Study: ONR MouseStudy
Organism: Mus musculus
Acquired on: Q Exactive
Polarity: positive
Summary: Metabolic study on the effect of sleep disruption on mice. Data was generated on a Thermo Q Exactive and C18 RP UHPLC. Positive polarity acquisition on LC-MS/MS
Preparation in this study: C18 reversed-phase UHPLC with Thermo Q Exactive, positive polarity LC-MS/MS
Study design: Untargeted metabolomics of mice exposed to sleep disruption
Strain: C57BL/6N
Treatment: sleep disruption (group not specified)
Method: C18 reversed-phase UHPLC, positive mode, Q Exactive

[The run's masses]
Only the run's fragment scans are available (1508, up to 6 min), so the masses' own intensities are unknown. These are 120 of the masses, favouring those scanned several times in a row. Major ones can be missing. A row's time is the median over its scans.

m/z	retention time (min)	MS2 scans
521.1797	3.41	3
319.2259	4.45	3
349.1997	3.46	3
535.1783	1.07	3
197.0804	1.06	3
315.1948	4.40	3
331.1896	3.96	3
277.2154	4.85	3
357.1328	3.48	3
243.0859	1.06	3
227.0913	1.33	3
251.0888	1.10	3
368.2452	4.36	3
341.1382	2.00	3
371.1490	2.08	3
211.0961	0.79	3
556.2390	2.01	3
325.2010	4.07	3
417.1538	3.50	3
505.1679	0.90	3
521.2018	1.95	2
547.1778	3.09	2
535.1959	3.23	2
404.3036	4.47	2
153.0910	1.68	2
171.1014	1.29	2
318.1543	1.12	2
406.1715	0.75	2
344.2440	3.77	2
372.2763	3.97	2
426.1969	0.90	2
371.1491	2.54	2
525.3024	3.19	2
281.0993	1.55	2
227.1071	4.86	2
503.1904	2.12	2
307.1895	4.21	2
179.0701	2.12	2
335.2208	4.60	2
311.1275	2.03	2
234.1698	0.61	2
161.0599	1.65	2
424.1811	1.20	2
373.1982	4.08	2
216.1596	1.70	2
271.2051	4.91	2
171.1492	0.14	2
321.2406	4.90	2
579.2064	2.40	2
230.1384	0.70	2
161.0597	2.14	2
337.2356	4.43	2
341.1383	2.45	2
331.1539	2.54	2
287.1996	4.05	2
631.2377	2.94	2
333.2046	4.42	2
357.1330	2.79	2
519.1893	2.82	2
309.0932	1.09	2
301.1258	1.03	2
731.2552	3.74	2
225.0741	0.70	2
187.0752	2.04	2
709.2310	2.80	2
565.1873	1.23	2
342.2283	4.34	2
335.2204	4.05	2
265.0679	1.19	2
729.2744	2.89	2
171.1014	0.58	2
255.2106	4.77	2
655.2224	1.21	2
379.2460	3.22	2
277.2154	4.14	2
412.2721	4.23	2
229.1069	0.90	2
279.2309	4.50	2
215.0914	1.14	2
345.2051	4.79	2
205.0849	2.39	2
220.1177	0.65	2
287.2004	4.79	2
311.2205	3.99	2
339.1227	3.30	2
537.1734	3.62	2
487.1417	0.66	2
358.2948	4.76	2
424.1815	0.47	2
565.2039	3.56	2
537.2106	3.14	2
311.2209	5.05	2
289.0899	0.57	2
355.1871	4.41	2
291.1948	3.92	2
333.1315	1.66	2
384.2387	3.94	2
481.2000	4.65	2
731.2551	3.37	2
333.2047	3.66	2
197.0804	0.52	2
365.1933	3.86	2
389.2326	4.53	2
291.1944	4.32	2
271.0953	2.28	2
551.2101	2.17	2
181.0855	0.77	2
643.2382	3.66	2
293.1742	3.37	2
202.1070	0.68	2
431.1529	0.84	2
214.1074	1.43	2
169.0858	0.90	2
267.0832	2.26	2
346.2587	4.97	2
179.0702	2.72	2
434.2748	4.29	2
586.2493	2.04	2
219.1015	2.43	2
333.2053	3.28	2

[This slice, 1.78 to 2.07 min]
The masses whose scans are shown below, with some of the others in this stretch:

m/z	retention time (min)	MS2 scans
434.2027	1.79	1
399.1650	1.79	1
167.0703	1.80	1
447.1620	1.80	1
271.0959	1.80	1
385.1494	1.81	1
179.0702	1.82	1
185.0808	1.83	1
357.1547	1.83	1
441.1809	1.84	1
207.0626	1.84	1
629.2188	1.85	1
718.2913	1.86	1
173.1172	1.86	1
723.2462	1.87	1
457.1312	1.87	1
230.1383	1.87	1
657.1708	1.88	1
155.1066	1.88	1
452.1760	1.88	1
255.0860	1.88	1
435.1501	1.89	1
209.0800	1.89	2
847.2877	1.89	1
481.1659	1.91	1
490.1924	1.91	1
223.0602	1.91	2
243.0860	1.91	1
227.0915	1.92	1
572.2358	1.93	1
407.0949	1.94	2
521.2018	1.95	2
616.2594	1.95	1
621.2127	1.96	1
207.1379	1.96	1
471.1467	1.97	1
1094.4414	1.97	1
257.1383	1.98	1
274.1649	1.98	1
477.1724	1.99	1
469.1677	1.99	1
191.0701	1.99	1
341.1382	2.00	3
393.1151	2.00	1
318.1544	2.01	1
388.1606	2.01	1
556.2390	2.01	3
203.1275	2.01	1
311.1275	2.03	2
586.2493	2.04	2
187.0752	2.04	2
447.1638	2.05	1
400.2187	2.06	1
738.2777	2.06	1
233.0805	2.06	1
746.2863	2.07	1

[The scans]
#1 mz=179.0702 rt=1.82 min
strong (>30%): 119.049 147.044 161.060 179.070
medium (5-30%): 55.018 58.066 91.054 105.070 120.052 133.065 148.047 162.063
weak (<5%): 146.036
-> [M+H]+, C10H10O3, COc1cc(C=CC=O)ccc1O, Coniferyl aldehyde [level 2]. Class: Benzenoids / Phenols.
Assigned peaks:
- 55.018 C3H3O+ loss of C7H8O2
- 91.054 C7H7+ benzyl/tropylium
- 105.070 C8H9+ loss of C2H2O3
- 119.049 C8H7O+ loss of C2H4O2
- 133.065 C9H9O+ loss of CH2O2
- 147.044 C9H7O2+ coumaroyl acylium
- 161.060 C10H9O2+ loss of H2O
- 179.070 precursor

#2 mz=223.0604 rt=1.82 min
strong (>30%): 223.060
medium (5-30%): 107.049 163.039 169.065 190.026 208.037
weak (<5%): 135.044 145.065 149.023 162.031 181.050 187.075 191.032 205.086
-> Likely Isofraxidin, COc1cc2ccc(=O)oc2c(OC)c1O or a close isomer (C11H10O5, [M+H]+).
Possible structures for C11H10O5 [M+H]+ (probability):
- Isofraxidin, COc1cc2ccc(=O)oc2c(OC)c1O: 0.17
- Fraxidin, COc1cc2ccc(=O)oc2c(O)c1OC: 0.10
- other: 0.73
Assigned peaks:
- 107.049 C7H7O+ loss of C4H4O4
- 135.044 C8H7O2+ loss of C3H4O3
- 145.065 C10H9O+ loss of CH2O4
- 149.023 C8H5O3+ loss of C3H6O2
- 162.031 C9H6O3+•
- 163.039 C9H7O3+ loss of C2H4O2
- 181.050 C9H9O4+ loss of C2H2O
- 190.026 C10H6O4+•
- 208.037 C10H8O5+•
- 223.060 precursor

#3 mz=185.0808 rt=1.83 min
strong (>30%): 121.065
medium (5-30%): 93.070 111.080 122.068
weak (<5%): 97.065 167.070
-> Ion C9H13O4+, likely [M+H]+ of C9H12O4; structure open.
Assigned peaks:
- 93.070 C7H9+ loss of C2H4O4
- 97.065 C6H9O+ loss of C3H4O3
- 111.080 C7H11O+ loss of C2H2O3
- 167.070 C9H11O3+ loss of H2O

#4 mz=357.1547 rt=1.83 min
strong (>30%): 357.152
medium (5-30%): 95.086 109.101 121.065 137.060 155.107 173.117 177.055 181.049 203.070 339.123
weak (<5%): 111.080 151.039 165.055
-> Ranked ion formulas (unconfirmed): C18H21N4O4+, score 0.57. Top candidate: [M+H]+ of C18H20N4O4. Under C18H21N4O4+: fragments: 203.070 C12H11O3+, 181.049 C9H9O4+, 177.055 C10H9O3+, 165.055 C9H9O3+, 155.107 C9H15O2+, 151.039 C8H7O3+, 111.080 C7H11O+, 109.101 C8H13+, 95.086 C7H11+.

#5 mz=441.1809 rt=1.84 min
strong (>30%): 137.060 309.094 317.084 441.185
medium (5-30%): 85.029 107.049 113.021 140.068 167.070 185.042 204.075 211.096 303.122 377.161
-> Fragments with one fitting formula: 107.049 C7H7O+, 85.029 C4H5O2+.

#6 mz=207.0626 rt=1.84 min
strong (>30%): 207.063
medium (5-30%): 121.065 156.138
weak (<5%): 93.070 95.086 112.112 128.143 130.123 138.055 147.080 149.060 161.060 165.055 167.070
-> Elutes with scan 3, and together they fit one molecule, C9H12O4, as [M+H]+ there and [M+Na]+ here. So this ion is probably C9H12NaO4+.
Assigned peaks:
- 93.070 C7H9+ loss of C2H3NaO4
- 95.086 C7H11+ loss of C2HNaO4
- 149.060 C9H9O2+
- 165.055 C9H9O3+
- 167.070 C9H11O3+ loss of HNaO
- 207.063 precursor

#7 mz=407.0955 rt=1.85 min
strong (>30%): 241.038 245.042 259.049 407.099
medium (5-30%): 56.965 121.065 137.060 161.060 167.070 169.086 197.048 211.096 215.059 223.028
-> Mass differences fit C6H10O5 to 245.042.

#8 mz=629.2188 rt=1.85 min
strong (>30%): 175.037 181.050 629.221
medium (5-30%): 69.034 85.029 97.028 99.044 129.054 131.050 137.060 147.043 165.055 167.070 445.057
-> Fragments with one fitting formula: 85.029 C4H5O2+, 69.034 C4H5O+.

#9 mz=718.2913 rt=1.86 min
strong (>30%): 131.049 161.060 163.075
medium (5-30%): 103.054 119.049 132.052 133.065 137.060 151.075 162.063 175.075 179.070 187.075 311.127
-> Ion C32H48NO17+, likely [M+NH4]+ of C32H44O17; structure open.
Possible structures for C32H44O17 [M+NH4]+ (probability):
- COc1cc(C=CCOC2OC(CO)C(O)C(O)C2O)ccc1OC(CO)C(O)c1ccc(OC2OC(CO)C(O)C(O)C2O)c(OC)c1: 0.14
- COc1cc(C=CCO)ccc1OC(CO)C(OC1OC(CO)C(O)C(O)C1O)c1ccc(OC2OC(CO)C(O)C(O)C2O)c(OC)c1 (in silico): 0.03
- other: 0.83
Assigned peaks:
- 103.054 C8H7+
- 119.049 C8H7O+
- 131.049 C9H7O+
- 133.065 C9H9O+
- 151.075 C9H11O2+
- 161.060 C10H9O2+
- 163.075 C10H11O2+
- 175.075 C11H11O2+
- 179.070 C10H11O3+
- 187.075 C12H11O2+
- 311.127 C19H19O4+

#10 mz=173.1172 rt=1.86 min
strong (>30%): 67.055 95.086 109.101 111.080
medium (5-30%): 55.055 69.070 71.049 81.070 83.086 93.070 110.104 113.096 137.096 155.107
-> The ion is C9H17O3+.
Assigned peaks:
- 55.055 C4H7+ loss of C5H10O3
- 67.055 C5H7+ loss of C4H10O3
- 69.070 C5H9+ loss of C4H8O3
- 71.049 C4H7O+ loss of C5H10O2
- 81.070 C6H9+ loss of C3H8O3
- 83.086 C6H11+ loss of C3H6O3
- 93.070 C7H9+
- 95.086 C7H11+ loss of C2H6O3
- 109.101 C8H13+ loss of CH2O2 + H2O
- 111.080 C7H11O+ loss of C2H6O2
- 113.096 C7H13O+ loss of C2H4O2
- 137.096 C9H13O+ loss of 2 H2O
- 155.107 C9H15O2+ loss of H2O

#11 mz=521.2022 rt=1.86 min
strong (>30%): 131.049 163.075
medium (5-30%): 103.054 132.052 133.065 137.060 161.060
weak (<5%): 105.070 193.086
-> The ion is C26H33O11+.
Assigned peaks:
- 103.054 C8H7+
- 105.070 C8H9+
- 131.049 C9H7O+
- 133.065 C9H9O+
- 161.060 C10H9O2+
- 163.075 C10H11O2+
- 193.086 C11H13O3+

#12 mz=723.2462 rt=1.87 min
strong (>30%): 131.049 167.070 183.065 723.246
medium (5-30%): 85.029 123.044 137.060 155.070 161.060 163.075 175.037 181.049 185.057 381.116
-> Elutes with scan 9, and the two masses fit one molecule, C32H44O17, as [M+NH4]+ there and [M+Na]+ here. That would make the ion C32H44NaO17+.
Assigned peaks:
- 85.029 C4H5O2+
- 123.044 C7H7O2+
- 131.049 C9H7O+
- 155.070 C8H11O3+
- 161.060 C10H9O2+
- 163.075 C10H11O2+
- 167.070 C9H11O3+
- 175.037 C8H8NaO3+
- 181.049 C9H9O4+
- 183.065 C9H11O4+
- 185.057 C10H10NaO2+
- 723.246 precursor

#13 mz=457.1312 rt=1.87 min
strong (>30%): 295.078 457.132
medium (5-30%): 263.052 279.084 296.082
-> Ion C18H26NaO12+, likely [M+Na]+ of C18H26O12; structure open. Class: Prenol lipids.
Possible structures for C18H26O12 [M+Na]+ (probability):
- COC(=O)CC1C(C(=O)OC)=COC(OC2OC(CO)C(O)C(O)C2O)C1=CCO: 0.40
- other: 0.60
Assigned peaks:
- 263.052 C11H12NaO6+ loss of C7H14O6
- 279.084 C12H16NaO6+ loss of C6H10O6
- 295.078 C12H16NaO7+ loss of C6H10O5
- 457.132 precursor

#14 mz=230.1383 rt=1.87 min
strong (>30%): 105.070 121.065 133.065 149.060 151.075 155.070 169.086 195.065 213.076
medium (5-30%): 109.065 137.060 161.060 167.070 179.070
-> Ion C11H20NO4+, likely [M+NH4]+ of C11H16O4; structure open.
Assigned peaks:
- 105.070 C8H9+
- 109.065 C7H9O+ loss of C4H11NO3
- 133.065 C9H9O+
- 149.060 C9H9O2+
- 151.075 C9H11O2+
- 155.070 C8H11O3+ loss of C3H9NO
- 167.070 C9H11O3+
- 169.086 C9H13O3+ loss of C2H7NO

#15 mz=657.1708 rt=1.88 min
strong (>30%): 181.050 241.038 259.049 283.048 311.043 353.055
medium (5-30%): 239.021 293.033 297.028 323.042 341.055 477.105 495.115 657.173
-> Mass differences fit C6H12O6 to 477.105.

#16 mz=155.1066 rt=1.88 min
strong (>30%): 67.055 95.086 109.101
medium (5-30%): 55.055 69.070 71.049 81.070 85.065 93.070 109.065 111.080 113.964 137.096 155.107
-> The ion is C9H15O2+.
Assigned peaks:
- 55.055 C4H7+ loss of C5H8O2
- 67.055 C5H7+ loss of C4H8O2
- 69.070 C5H9+ loss of C4H6O2
- 71.049 C4H7O+ loss of C5H8O
- 81.070 C6H9+ loss of C3H6O2
- 85.065 C5H9O+ loss of C4H6O
- 93.070 C7H9+ loss of C2H6O2
- 95.086 C7H11+ loss of C2H4O2
- 109.065 C7H9O+ loss of C2H6O
- 109.101 C8H13+ loss of CH2O2
- 111.080 C7H11O+ loss of C2H4O
- 137.096 C9H13O+ loss of H2O
- 155.107 precursor

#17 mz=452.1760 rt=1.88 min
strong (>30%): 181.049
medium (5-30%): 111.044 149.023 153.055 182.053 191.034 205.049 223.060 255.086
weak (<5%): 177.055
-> Appears at about the same time as scan 13, and together they fit one molecule, C18H26O12, as [M+Na]+ there and [M+NH4]+ here. So this ion is probably C18H30NO12+.
Possible structures for C18H26O12 [M+NH4]+ (probability):
- COC(=O)CC1C(C(=O)OC)=COC(OC2OC(CO)C(O)C(O)C2O)C1=CCO: 0.35
- other: 0.65
Assigned peaks:
- 111.044 C6H7O2+
- 149.023 C8H5O3+
- 153.055 C8H9O3+
- 177.055 C10H9O3+
- 181.049 C9H9O4+
- 191.034 C10H7O4+
- 205.049 C11H9O4+
- 223.060 C11H11O5+
- 255.086 C12H15O6+ loss of C6H15NO6

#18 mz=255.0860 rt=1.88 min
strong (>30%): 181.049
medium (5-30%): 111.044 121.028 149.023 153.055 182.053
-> Ion C12H15O6+, likely [M+H]+ of C12H14O6; structure open.
Assigned peaks:
- 111.044 C6H7O2+ loss of C6H8O4
- 121.028 C7H5O2+ loss of C5H10O4
- 149.023 C8H5O3+ loss of C4H10O3
- 153.055 C8H9O3+ loss of C4H6O3
- 181.049 C9H9O4+ loss of C3H6O2

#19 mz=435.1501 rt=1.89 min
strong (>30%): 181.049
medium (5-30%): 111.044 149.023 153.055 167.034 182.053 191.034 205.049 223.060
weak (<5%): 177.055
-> Appears at about the same time as scan 13, and the two masses fit one molecule, C18H26O12, as [M+Na]+ there and [M+H]+ here. That would make the ion C18H27O12+.
Possible structures for C18H26O12 [M+H]+ (probability):
- COC(=O)CC1C(C(=O)OC)=COC(OC2OC(CO)C(O)C(O)C2O)C1=CCO: 0.24
- other: 0.76
Assigned peaks:
- 111.044 C6H7O2+
- 149.023 C8H5O3+
- 153.055 C8H9O3+
- 167.034 C8H7O4+
- 177.055 C10H9O3+
- 181.049 C9H9O4+
- 191.034 C10H7O4+
- 205.049 C11H9O4+
- 223.060 C11H11O5+

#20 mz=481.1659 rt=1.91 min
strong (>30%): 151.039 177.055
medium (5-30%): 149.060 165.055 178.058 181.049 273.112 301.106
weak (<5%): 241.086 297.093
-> Ion C23H29O11+, likely [M+H]+ of C23H28O11; structure open.
Assigned peaks:
- 149.060 C9H9O2+
- 151.039 C8H7O3+
- 165.055 C9H9O3+
- 177.055 C10H9O3+
- 181.049 C9H9O4+
- 241.086 C15H13O3+
- 273.112 C16H17O4+
- 301.106 C17H17O5+ loss of C6H12O6

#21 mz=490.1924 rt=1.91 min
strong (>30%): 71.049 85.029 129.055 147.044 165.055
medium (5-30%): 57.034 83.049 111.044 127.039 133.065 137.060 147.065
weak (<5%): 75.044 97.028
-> Level 3: related to the [M+NH4]+ ion of Glucopyranoside, 4-ethenylphenyl 6-O-(6-deoxy-alpha-L-mannopyranosyl)-, C=Cc1ccc(OC2OC(COC3OC(C)C(O)C(O)C3O)C(O)C(O)C2O)cc1, with +CO2 (+43.9898 Da). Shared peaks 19, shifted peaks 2. Likely C21H28O12, observed as [M+NH4]+. The scaffold is a hypothesis.
Assigned peaks:
- 57.034 C3H5O+
- 71.049 C4H7O+
- 75.044 C3H7O2+
- 83.049 C5H7O+
- 85.029 C4H5O2+
- 97.028 C5H5O2+
- 111.044 C6H7O2+
- 127.039 C6H7O3+
- 129.055 C6H9O3+
- 133.065 C9H9O+
- 147.065 C6H11O4+
- 165.055 C9H9O3+

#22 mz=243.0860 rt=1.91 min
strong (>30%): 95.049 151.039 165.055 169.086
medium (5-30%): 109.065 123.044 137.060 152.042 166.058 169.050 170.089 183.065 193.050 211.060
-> Ion C11H15O6+, likely [M+H]+ of C11H14O6; structure open.
Assigned peaks:
- 95.049 C6H7O+ loss of C5H8O5
- 109.065 C7H9O+ loss of C4H6O5
- 123.044 C7H7O2+ loss of C4H8O4
- 151.039 C8H7O3+ loss of C3H8O3
- 165.055 C9H9O3+ loss of C2H6O3
- 169.050 C8H9O4+ loss of C3H6O2
- 169.086 C9H13O3+ loss of C2H2O3
- 183.065 C9H11O4+ loss of C2H4O2
- 193.050 C10H9O4+
- 211.060 C10H11O5+ loss of CH4O

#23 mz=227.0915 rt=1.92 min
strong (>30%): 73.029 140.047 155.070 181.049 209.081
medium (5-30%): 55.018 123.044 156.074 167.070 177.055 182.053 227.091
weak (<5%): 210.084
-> Likely COc1cc(C(=O)CCO)cc(OC)c1O (C11H14O5, [M+H]+). Class: Organooxygen compounds.
Possible structures for C11H14O5 [M+H]+ (probability):
- COc1cc(C(=O)CCO)cc(OC)c1O: 0.73
- other: 0.27
Assigned peaks:
- 55.018 C3H3O+ loss of C8H12O4
- 73.029 C3H5O2+ loss of C8H10O3
- 123.044 C7H7O2+ loss of C4H8O3
- 140.047 C7H8O3+•
- 155.070 C8H11O3+ (*c1cc(OC)c(O)c(OC)c1)
- 167.070 C9H11O3+ loss of C2H4O2
- 177.055 C10H9O3+
- 181.049 C9H9O4+ loss of C2H6O
- 209.081 C11H13O4+ loss of H2O
- 227.091 precursor

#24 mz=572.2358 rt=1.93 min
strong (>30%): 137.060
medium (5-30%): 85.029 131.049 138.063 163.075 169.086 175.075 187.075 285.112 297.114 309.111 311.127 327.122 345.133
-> Ion C26H38NO13+, likely [M+NH4]+ of C26H34O13; structure open.
Possible structures for C26H34O13 [M+NH4]+ (probability):
- COc1cc(C2OCC(O)(Cc3ccc(OC4OC(CO)C(O)C(O)C4O)c(OC)c3)C2(O)CO)ccc1O: 0.06
- COc1cc(CC2(O)COC(c3ccc(OC4OC(CO)C(O)C(O)C4O)c(OC)c3)C2(O)CO)ccc1O: 0.04
- other: 0.90
Assigned peaks:
- 85.029 C4H5O2+
- 131.049 C9H7O+
- 163.075 C10H11O2+
- 169.086 C9H13O3+
- 175.075 C11H11O2+
- 187.075 C12H11O2+
- 285.112 C17H17O4+
- 309.111 C19H17O4+
- 311.127 C19H19O4+
- 345.133 C19H21O6+

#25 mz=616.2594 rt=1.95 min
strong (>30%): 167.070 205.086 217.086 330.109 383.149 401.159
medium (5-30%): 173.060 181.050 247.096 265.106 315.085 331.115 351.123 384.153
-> Ion C28H42NO14+, likely [M+NH4]+ of C28H38O14; structure open. Class: Lignan glycosides.
Assigned peaks:
- 167.070 C9H11O3+
- 173.060 C11H9O2+
- 181.050 C9H9O4+
- 205.086 C12H13O3+
- 217.086 C13H13O3+
- 247.096 C14H15O4+
- 265.106 C14H17O5+
- 315.085 C17H15O6+
- 330.109 C18H18O6+•

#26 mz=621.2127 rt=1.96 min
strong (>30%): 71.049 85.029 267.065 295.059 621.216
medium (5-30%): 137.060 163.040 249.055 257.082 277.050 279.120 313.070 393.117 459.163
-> Appears at about the same time as scan 25, and the two masses fit one molecule, C28H38O14, as [M+NH4]+ there and [M+Na]+ here. The ion is then C28H38NaO14+.
Assigned peaks:
- 71.049 C4H7O+
- 85.029 C4H5O2+
- 163.040 C9H7O3+
- 249.055 C16H9O3+
- 257.082 C15H13O4+
- 267.065 C16H11O4+
- 277.050 C17H9O4+
- 279.120 C13H20NaO5+
- 459.163 C22H28NaO9+ loss of C6H10O5
- 621.216 precursor

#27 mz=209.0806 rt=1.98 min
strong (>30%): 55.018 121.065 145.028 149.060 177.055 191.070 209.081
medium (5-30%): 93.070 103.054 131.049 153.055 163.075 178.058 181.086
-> Putatively Sinapaldehyde (C11H12O4, [M+H]+): COc1cc(C=CC=O)cc(OC)c1O. (Benzenoids / Phenols).
Assigned peaks:
- 55.018 C3H3O+ loss of C8H10O3
- 93.070 C7H9+ loss of C4H4O4
- 103.054 C8H7+ loss of C3H6O4
- 131.049 C9H7O+ loss of C2H6O3
- 145.028 C9H5O2+
- 149.060 C9H9O2+ loss of C2H4O2
- 153.055 C8H9O3+ (*c1cc(OC)c(O)c(OC)c1)
- 177.055 C10H9O3+ feruloyl acylium
- 191.070 C11H11O3+ loss of H2O
- 209.081 precursor

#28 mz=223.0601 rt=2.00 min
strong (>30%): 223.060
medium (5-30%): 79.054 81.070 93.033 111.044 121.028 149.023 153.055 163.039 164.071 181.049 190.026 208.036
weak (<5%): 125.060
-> The ion is C11H11O5+. May be an in-source fragment.
Assigned peaks:
- 79.054 C6H7+ loss of C5H4O5
- 93.033 C6H5O+ loss of C5H6O4
- 111.044 C6H7O2+ loss of C5H4O3
- 121.028 C7H5O2+ loss of C4H6O3
- 125.060 C7H9O2+ loss of C4H2O3
- 149.023 C8H5O3+ loss of C3H6O2
- 153.055 C8H9O3+ loss of C3H2O2
- 163.039 C9H7O3+ loss of C2H4O2
- 181.049 C9H9O4+ loss of C2H2O
- 190.026 C10H6O4+•
- 208.036 C10H8O5+•
- 223.060 precursor

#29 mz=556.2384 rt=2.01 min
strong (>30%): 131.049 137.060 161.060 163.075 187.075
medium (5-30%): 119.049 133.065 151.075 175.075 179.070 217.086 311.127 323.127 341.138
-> Tentatively COc1cc(C(OC2OC(CO)C(O)C(O)C2O)C(CO)Oc2ccc(C=CCO)cc2OC)ccc1O or a related isomer (C26H34O12, [M+NH4]+).
Assigned peaks:
- 119.049 C8H7O+
- 131.049 C9H7O+
- 133.065 C9H9O+
- 151.075 C9H11O2+
- 161.060 C10H9O2+
- 163.075 C10H11O2+
- 175.075 C11H11O2+
- 179.070 C10H11O3+
- 187.075 C12H11O2+
- 217.086 C13H13O3+

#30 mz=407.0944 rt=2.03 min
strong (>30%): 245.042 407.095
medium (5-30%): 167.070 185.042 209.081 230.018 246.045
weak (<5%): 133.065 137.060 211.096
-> Likely Calycanthoside, COc1cc2ccc(=O)oc2c(OC)c1OC1OC(CO)C(O)C(O)C1O or a close isomer (C17H20O10, [M+Na]+).
Possible structures for C17H20O10 [M+Na]+ (probability):
- Calycanthoside, COc1cc2ccc(=O)oc2c(OC)c1OC1OC(CO)C(O)C(O)C1O: 0.16
- Tomenin, COc1cc2oc(=O)ccc2c(OC2OC(CO)C(O)C(O)C2O)c1OC: 0.04
- COc1cc2ccc(=O)oc2c(OC2OC(CO)C(O)C(O)C2O)c1OC: 0.03
- Mandshurin, COc1cc2oc(=O)ccc2c(OC)c1OC1OC(CO)C(O)C(O)C1O: 0.03
- other: 0.74
Assigned peaks:
- 133.065 C9H9O+
- 167.070 C9H11O3+
- 185.042 C6H10NaO5+
- 209.081 C11H13O4+ loss of C6H7NaO6
- 211.096 C11H15O4+ loss of C6H5NaO6
- 245.042 C11H10NaO5+ loss of C6H10O5
- 407.095 precursor

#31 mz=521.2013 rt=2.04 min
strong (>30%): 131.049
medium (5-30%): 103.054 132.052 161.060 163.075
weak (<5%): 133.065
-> Elutes with scan 29, and the two masses fit one molecule, C26H34O12, as [M+NH4]+ there and [M+H-H2O]+ here. The ion is then C26H33O11+.
Assigned peaks:
- 103.054 C8H7+
- 131.049 C9H7O+
- 133.065 C9H9O+
- 161.060 C10H9O2+
- 163.075 C10H11O2+

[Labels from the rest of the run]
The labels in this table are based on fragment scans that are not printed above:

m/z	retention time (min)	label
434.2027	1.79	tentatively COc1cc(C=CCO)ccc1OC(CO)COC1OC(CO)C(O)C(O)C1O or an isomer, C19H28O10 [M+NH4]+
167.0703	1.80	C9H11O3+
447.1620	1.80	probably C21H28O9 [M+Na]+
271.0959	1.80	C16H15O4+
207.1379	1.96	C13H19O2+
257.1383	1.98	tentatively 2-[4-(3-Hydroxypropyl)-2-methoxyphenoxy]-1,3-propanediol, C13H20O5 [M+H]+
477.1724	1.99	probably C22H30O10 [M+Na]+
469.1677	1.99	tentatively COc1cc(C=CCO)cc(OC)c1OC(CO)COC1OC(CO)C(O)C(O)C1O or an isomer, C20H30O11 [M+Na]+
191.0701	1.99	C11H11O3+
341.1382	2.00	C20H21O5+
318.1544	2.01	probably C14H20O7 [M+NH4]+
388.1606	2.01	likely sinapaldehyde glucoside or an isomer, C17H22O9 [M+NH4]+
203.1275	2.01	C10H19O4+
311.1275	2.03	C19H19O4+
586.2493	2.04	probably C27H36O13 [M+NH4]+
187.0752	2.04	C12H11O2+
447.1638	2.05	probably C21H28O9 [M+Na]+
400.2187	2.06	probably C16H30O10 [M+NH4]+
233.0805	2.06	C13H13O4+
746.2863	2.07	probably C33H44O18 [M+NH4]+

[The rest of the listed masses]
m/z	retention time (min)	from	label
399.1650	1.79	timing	probably [M+H-H2O]+ of the molecule that gives 434.2027 (tentatively COc1cc(C=CCO)ccc1OC(CO)COC1OC(CO)C(O)C(O)C1O or an isomer)
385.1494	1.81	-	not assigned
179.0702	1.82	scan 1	putatively Coniferyl aldehyde, C10H10O3 [M+H]+
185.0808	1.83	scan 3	probably C9H12O4 [M+H]+
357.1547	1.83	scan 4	not assigned
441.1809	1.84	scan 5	not assigned
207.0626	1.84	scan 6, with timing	probably [M+Na]+ of the molecule that gives 185.0808 (C9H12O4)
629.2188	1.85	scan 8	not assigned
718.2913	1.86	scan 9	probably C32H44O17 [M+NH4]+
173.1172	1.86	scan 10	C9H17O3+
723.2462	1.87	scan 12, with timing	probably [M+Na]+ of the molecule that gives 718.2913 (C32H44O17)
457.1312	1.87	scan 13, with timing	probably [M+Na]+ of the molecule that gives 435.1501 (C18H26O12)
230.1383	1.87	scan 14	probably C11H16O4 [M+NH4]+
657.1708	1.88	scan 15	not assigned
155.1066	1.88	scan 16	C9H15O2+
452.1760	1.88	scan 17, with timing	probably [M+NH4]+ of the molecule that gives 435.1501 (C18H26O12)
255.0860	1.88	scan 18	probably C12H14O6 [M+H]+
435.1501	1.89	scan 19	probably C18H26O12 [M+H]+
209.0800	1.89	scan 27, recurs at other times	putatively Sinapaldehyde, C11H12O4 [M+H]+ (perhaps background, or a peak's tail)
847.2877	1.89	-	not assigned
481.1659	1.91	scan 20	probably C23H28O11 [M+H]+
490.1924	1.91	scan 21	probably C21H28O12 [M+NH4]+
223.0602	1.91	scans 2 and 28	likely Isofraxidin or an isomer, C11H10O5 [M+H]+
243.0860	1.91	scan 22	probably C11H14O6 [M+H]+
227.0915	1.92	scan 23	likely COc1cc(C(=O)CCO)cc(OC)c1O, C11H14O5 [M+H]+
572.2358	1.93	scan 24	probably C26H34O13 [M+NH4]+
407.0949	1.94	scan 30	likely Calycanthoside or an isomer, C17H20O10 [M+Na]+
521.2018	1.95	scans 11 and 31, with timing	probably [M+H-H2O]+ of the molecule that gives 556.2390 (C26H34O12)
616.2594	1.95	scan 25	probably C28H38O14 [M+NH4]+
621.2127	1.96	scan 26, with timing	probably [M+Na]+ of the molecule that gives 616.2594 (C28H38O14)
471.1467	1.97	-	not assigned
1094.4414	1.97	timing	probably [2M+NH4]+ of the molecule that gives 556.2390 (C26H34O12)
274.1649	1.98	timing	probably [M+NH4]+ of the molecule that gives 257.1383 (C13H20O5)
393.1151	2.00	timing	probably [M+Na]+ of the molecule that gives 388.1606 (likely sinapaldehyde glucoside or an isomer)
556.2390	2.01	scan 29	tentatively COc1cc(C(OC2OC(CO)C(O)C(O)C2O)C(CO)Oc2ccc(C=CCO)cc2OC)ccc1O or an isomer, C26H34O12 [M+NH4]+
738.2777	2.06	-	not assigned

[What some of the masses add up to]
- At 1.79 min, 2 masses probably come from one molecule, tentatively COc1cc(C=CCO)ccc1OC(CO)COC1OC(CO)C(O)C(O)C1O or an isomer (C19H28O10): 434.2027 [M+NH4]+ and 399.1650 [M+H-H2O]+.
- At 1.83 min, 2 masses probably come from one molecule, C9H12O4: 185.0808 [M+H]+ and 207.0626 [M+Na]+.
- At 1.86 min, 2 masses probably come from one molecule, C32H44O17: 718.2913 [M+NH4]+ and 723.2462 [M+Na]+.
- At 1.89 min, 3 masses probably come from one molecule, C18H26O12: 435.1501 [M+H]+, 457.1312 [M+Na]+ and 452.1760 [M+NH4]+.
- At 1.95 min, 2 masses probably come from one molecule, C28H38O14: 616.2594 [M+NH4]+ and 621.2127 [M+Na]+.
- At 1.98 min, 2 masses probably come from one molecule, tentatively 2-[4-(3-Hydroxypropyl)-2-methoxyphenoxy]-1,3-propanediol (C13H20O5): 257.1383 [M+H]+ and 274.1649 [M+NH4]+.
- At 2.01 min, 2 masses probably come from one molecule, likely sinapaldehyde glucoside or an isomer (C17H22O9): 388.1606 [M+NH4]+ and 393.1151 [M+Na]+.
- At 2.01 min, 3 masses probably come from one molecule, tentatively COc1cc(C(OC2OC(CO)C(O)C(O)C2O)C(CO)Oc2ccc(C=CCO)cc2OC)ccc1O or an isomer (C26H34O12): 556.2390 [M+NH4]+, 521.2018 [M+H-H2O]+ and 1094.4414 [2M+NH4]+.